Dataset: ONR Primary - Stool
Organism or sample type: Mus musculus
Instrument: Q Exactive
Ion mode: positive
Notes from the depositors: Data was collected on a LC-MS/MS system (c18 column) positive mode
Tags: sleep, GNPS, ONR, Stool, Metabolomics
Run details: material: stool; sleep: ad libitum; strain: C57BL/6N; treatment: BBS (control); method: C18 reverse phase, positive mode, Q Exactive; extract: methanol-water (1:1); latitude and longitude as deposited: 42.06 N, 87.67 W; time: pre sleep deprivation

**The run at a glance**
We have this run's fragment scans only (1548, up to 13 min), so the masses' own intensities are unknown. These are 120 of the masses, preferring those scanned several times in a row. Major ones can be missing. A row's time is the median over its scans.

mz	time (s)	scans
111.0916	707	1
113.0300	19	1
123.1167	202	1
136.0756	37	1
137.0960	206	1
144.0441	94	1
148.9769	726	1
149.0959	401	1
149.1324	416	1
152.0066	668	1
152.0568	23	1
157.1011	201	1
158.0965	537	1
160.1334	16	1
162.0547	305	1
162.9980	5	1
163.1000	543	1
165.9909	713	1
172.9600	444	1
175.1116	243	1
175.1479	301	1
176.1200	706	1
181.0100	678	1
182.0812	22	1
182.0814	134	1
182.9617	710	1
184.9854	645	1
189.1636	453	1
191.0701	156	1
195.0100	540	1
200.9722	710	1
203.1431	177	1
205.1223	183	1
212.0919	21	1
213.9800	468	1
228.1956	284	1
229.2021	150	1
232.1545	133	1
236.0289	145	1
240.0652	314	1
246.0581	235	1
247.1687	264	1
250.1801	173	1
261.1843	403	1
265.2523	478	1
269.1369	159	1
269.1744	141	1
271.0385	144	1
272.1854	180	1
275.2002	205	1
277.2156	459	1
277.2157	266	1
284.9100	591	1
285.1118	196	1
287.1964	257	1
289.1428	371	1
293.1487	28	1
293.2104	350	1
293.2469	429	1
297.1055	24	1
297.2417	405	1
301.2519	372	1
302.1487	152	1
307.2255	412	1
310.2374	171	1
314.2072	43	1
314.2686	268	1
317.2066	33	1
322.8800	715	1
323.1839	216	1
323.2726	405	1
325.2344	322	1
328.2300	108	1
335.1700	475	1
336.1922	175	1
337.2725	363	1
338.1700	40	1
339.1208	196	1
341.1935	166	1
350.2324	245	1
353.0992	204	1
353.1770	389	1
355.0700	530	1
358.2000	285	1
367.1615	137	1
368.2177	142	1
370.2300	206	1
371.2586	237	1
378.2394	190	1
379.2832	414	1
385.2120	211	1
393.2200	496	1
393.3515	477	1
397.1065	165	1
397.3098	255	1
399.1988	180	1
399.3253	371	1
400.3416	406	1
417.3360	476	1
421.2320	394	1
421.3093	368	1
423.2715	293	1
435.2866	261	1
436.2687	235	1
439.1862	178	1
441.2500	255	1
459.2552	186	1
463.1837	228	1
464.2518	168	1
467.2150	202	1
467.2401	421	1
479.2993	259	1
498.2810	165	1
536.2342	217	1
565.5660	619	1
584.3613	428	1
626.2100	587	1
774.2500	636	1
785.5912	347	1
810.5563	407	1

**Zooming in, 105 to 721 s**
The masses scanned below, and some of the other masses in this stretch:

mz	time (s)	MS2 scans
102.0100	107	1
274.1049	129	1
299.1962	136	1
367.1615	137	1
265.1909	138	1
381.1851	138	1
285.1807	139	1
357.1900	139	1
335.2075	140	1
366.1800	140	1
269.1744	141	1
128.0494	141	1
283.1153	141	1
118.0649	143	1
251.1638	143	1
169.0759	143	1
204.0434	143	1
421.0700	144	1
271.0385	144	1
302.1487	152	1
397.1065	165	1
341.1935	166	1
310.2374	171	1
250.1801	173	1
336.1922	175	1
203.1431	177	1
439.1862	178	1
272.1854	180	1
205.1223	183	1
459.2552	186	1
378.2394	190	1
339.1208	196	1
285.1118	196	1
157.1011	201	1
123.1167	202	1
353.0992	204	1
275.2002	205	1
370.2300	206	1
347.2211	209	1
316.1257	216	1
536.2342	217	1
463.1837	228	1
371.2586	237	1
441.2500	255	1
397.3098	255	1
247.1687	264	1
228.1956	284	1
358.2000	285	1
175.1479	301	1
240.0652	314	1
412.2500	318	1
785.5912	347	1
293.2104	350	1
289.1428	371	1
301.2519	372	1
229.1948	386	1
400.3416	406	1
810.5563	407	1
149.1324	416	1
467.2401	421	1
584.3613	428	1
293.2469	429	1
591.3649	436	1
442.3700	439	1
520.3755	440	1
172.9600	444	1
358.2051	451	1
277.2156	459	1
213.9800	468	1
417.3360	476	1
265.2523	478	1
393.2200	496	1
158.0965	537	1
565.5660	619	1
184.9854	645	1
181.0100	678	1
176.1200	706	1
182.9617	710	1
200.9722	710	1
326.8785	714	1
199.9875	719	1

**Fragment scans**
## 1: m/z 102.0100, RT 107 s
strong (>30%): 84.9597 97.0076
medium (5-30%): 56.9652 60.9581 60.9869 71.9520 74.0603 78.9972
Reads as calcium adduct ion (CaCH6N2O+).

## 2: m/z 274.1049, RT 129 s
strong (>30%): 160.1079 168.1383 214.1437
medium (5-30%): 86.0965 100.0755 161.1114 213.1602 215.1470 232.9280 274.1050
The ion is C13H17NNaO4+. This ion alone may not settle the call.

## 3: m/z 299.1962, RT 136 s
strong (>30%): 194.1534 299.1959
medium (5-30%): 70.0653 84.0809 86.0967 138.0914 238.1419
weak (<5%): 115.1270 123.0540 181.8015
Best ion formula, uncertain: C15H27N2O4+.
Peak assignments:
  70.0653: C4H8N+
  84.0809: C5H10N+
  86.0967: C5H12N+
  138.0914: C8H12NO+
  194.1534: C12H20NO+
  299.1959: C15H27N2O4+ precursor

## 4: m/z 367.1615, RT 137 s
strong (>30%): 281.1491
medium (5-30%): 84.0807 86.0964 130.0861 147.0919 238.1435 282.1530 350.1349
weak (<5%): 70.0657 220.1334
Best ion formula, uncertain: C16H23N4O6+. This scan alone may not settle the call.
Peak assignments:
  70.0657: C4H8N+
  84.0807: C5H10N+
  86.0964: C5H12N+
  130.0861: C6H12NO2+
  147.0919: C9H11N2+
  220.1334: C13H18NO2+
  238.1435: C13H20NO3+
  281.1491: C14H21N2O4+
  350.1349: C16H20N3O6+

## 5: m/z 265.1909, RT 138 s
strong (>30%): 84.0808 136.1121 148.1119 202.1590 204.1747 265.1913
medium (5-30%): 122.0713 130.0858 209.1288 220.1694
Best ion formula, uncertain: C15H25N2O2+. Class: Carboxylic acids and derivatives.
Peak assignments:
  84.0808: C5H10N+
  130.0858: C6H12NO2+
  136.1121: C9H14N+
  148.1119: C10H14N+
  202.1590: C14H20N+
  204.1747: C14H22N+
  209.1288: C11H17N2O2+
  220.1694: C14H22NO+
  265.1913: C15H25N2O2+ precursor

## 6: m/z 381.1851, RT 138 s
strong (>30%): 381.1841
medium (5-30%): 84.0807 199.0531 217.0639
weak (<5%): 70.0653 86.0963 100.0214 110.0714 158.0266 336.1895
By mass alone: 110.0714 C5H8N3+, 86.0963 C5H12N+, 84.0807 C5H10N+, 70.0653 C4H8N+. Possible markers: 86.0963 (leucine or isoleucine immonium), 84.0807 (lysine or pipecolate immonium), 70.0653 (proline immonium). Formula: undetermined. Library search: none.

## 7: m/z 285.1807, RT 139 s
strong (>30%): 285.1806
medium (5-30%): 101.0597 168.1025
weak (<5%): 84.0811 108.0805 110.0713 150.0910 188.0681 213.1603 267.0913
Best ion formula, uncertain: C14H25N2O4+.
Peak assignments:
  84.0811: C5H10N+
  101.0597: C5H9O2+
  108.0805: C7H10N+
  150.0910: C9H12NO+
  168.1025: C9H14NO2+
  213.1603: C11H21N2O2+
  285.1806: C14H25N2O4+ precursor
Candidates for C14H24N2O4 [M+H]+, with the chance of each:
  O=C(O)CCCCN=CCCC=NCCCCC(=O)O (in silico) (0.13)
  other (0.87)

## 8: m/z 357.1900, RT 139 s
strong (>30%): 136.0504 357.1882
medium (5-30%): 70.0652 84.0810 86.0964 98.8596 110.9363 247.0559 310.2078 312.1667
By mass alone: 86.0964 C5H12N+, 84.0810 C5H10N+, 70.0652 C4H8N+. Possible markers: 86.0964 (leucine or isoleucine immonium), 84.0810 (lysine or pipecolate immonium), 70.0652 (proline immonium). Formula: undetermined. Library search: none.

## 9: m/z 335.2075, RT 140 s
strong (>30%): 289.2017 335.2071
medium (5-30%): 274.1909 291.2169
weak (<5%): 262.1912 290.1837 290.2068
Losses from the precursor: CH2O2 to 289.2017. Ranked ion formulas (unconfirmed): C17H27N4O3+ 0.84; C16H31O7+ 0.15. The first would be C17H26N4O3 as [M+H]+. Assuming C17H27N4O3+: peaks explained: 291.2169 C16H27N4O+, 289.2017 C16H25N4O+, 274.1909 C16H24N3O+, 262.1912 C15H24N3O+. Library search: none.

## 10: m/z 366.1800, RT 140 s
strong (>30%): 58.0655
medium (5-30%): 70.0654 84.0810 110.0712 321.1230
Losses from the precursor: C2H7N to 321.1230. By mass alone: 110.0712 C5H8N3+, 84.0810 C5H10N+, 70.0654 C4H8N+, 58.0655 C3H8N+. Ranked ion formulas (unconfirmed): C21H24N3O3+ 0.30. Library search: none.

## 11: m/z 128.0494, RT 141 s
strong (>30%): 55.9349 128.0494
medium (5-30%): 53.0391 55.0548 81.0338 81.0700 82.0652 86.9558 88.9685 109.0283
The ion is C9H6N+. This ion alone may not settle the call.

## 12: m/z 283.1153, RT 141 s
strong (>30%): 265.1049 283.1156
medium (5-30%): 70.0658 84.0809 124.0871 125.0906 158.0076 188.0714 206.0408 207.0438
Losses from the precursor: H2O to 265.1049. By mass alone: 124.0871 C6H10N3+, 84.0809 C5H10N+, 70.0658 C4H8N+. Possible markers: 84.0809 (lysine or pipecolate immonium), 70.0658 (proline immonium). Formula: undetermined. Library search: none.

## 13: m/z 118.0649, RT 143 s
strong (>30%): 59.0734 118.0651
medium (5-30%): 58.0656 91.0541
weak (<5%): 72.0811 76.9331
The ion is C8H8N+.

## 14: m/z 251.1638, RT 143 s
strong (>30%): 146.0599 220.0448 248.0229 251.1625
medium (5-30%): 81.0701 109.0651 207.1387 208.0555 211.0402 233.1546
Losses from the precursor: H2O to 233.1546. By mass alone: 109.0651 C7H9O+, 81.0701 C6H9+. Formula: undetermined. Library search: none.

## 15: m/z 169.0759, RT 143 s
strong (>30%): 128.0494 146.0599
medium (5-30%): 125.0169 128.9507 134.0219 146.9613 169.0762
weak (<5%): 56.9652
Reads as calcium adduct ion (CaC5H13N4+).

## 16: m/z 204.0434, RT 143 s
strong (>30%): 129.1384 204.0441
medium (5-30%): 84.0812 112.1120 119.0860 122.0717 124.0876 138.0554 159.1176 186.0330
Best ion formula, uncertain: C6H10N3O3S+. This scan alone may not settle the call.

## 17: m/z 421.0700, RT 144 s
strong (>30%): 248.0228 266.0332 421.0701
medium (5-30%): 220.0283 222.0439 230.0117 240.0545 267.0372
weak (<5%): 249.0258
Ranked ion formulas (unconfirmed): C18H17N2O8S+ 0.52. The first would be C18H16N2O8S as [M+H]+. Assuming C18H17N2O8S+: fragment formulas: 266.0332 C8H12NO7S+, 248.0228 C8H10NO6S+, 230.0117 C8H8NO5S+, 220.0283 C7H10NO5S+. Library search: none.

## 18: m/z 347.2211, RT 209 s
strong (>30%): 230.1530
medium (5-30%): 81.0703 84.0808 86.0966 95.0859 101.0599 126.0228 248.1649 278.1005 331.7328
By mass alone: 101.0599 C5H9O2+, 95.0859 C7H11+, 86.0966 C5H12N+, 84.0808 C5H10N+, 81.0703 C6H9+. Possible markers: 84.0808 (lysine or pipecolate immonium). Formula: undetermined. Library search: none.

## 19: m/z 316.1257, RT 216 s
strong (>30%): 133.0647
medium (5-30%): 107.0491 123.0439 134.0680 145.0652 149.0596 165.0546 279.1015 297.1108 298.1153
Tentatively 6-Hydroxyenterolactone, O=C1OCC(Cc2cccc(O)c2)C1Cc1cc(O)ccc1O or a related isomer (C18H18O5, [M+H]+). What was isolated is the M+1 isotope of that ion.

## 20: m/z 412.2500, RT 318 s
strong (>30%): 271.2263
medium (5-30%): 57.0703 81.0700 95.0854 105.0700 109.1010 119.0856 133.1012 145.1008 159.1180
By mass alone: 145.1008 C11H13+, 133.1012 C10H13+, 119.0856 C9H11+, 109.1010 C8H13+, 105.0700 C8H9+, 95.0854 C7H11+, 81.0700 C6H9+, 57.0703 C4H9+. Ranked ion formulas (unconfirmed): C22H38NO4S+ 0.23. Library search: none.

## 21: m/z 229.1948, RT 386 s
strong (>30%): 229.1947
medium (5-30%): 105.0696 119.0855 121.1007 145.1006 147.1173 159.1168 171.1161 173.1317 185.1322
The ion is C17H25+. This scan alone may not settle the call.
Peak assignments:
  105.0696: C8H9+
  119.0855: C9H11+
  121.1007: C9H13+
  145.1006: C11H13+
  147.1173: C11H15+
  159.1168: C12H15+
  171.1161: C13H15+
  173.1317: C13H17+
  185.1322: C14H17+
  229.1947: C17H25+ precursor

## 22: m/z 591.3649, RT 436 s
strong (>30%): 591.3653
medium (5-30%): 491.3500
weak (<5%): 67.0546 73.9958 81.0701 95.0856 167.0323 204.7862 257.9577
Best ion formula, uncertain: C35H52NaO6+.
Peak assignments:
  67.0546: C5H7+
  81.0701: C6H9+
  95.0856: C7H11+
  167.0323: C6H8NaO4+
  591.3653: C35H52NaO6+ precursor

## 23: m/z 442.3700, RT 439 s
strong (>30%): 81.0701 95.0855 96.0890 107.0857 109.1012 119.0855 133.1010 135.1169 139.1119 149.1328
By mass alone: 149.1328 C11H17+, 139.1119 C9H15O+, 135.1169 C10H15+, 133.1010 C10H13+, 119.0855 C9H11+, 109.1012 C8H13+, 107.0857 C8H11+, 95.0855 C7H11+, 81.0701 C6H9+. Ranked ion formulas (unconfirmed): C26H52NO2S+ 0.11. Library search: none.

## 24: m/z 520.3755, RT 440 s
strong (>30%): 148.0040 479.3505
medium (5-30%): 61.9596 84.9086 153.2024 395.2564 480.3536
Best ion formula, uncertain: C27H55NO6P+. This ion alone may not settle the call.
Peak assignments:
  395.2564: C19H40O6P+
  479.3505: C25H52O6P+

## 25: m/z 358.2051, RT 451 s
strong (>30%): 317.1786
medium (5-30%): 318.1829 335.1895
Ranked ion formulas (unconfirmed): C18H32NO4S+ 0.10. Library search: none.

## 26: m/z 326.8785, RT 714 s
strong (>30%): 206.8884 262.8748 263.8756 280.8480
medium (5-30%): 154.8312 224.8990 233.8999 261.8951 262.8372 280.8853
Reads as inorganic or metal-containing ion.

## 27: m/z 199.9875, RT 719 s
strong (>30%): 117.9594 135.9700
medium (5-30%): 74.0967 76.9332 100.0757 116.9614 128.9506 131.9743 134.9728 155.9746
Reads as inorganic or metal-containing ion.

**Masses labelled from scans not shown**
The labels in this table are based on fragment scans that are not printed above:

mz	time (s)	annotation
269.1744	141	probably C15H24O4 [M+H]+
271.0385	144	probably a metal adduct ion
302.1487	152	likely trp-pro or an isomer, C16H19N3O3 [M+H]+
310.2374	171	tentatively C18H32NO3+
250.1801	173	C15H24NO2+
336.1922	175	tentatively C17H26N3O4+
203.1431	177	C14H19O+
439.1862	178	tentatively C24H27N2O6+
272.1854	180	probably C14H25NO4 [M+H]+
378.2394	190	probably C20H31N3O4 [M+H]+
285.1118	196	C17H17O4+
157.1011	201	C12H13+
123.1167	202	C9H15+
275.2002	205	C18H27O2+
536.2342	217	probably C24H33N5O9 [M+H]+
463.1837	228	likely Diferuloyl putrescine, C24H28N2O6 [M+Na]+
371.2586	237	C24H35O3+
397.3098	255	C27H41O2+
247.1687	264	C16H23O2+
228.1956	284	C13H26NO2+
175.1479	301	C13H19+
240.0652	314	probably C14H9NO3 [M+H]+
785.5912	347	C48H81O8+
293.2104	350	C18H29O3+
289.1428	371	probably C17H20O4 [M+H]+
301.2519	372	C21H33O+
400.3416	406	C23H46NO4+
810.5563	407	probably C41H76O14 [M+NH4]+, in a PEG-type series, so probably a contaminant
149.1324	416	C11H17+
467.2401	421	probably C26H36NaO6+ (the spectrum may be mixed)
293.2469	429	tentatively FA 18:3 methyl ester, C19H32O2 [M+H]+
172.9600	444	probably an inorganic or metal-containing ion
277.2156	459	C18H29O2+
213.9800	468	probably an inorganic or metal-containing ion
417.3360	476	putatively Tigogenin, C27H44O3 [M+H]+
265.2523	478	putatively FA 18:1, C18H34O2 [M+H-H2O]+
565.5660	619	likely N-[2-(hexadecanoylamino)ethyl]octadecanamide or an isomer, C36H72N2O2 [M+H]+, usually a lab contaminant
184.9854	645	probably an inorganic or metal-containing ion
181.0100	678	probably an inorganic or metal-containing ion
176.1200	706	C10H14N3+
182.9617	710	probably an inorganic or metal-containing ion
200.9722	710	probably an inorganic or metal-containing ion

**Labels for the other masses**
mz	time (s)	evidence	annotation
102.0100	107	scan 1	probably a calcium adduct ion
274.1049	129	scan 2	probably C13H17NNaO4+
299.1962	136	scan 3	tentatively C15H27N2O4+
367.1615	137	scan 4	tentatively C16H23N4O6+
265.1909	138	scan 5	tentatively C15H25N2O2+
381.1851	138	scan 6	unassigned
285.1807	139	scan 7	tentatively C14H25N2O4+
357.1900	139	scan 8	unassigned
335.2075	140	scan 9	unassigned
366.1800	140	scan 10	unassigned
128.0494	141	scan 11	probably C9H6N+
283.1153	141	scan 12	unassigned
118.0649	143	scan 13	probably C8H8N+
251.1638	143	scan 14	unassigned
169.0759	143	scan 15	probably a calcium adduct ion
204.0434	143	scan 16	tentatively C6H10N3O3S+
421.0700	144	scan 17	unassigned
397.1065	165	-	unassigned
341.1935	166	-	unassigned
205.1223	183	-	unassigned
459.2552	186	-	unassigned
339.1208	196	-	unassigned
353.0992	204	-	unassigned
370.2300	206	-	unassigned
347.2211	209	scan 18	unassigned
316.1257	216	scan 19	perhaps an isotope peak of C18H19O5+
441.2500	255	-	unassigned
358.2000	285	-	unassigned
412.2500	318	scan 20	unassigned
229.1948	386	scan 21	probably C17H25+
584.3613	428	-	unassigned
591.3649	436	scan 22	tentatively C35H52NaO6+
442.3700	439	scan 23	unassigned
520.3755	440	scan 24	tentatively C27H55NO6P+
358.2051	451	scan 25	unassigned
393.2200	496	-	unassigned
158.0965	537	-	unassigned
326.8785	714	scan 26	probably an inorganic or metal-containing ion
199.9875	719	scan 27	probably an inorganic or metal-containing ion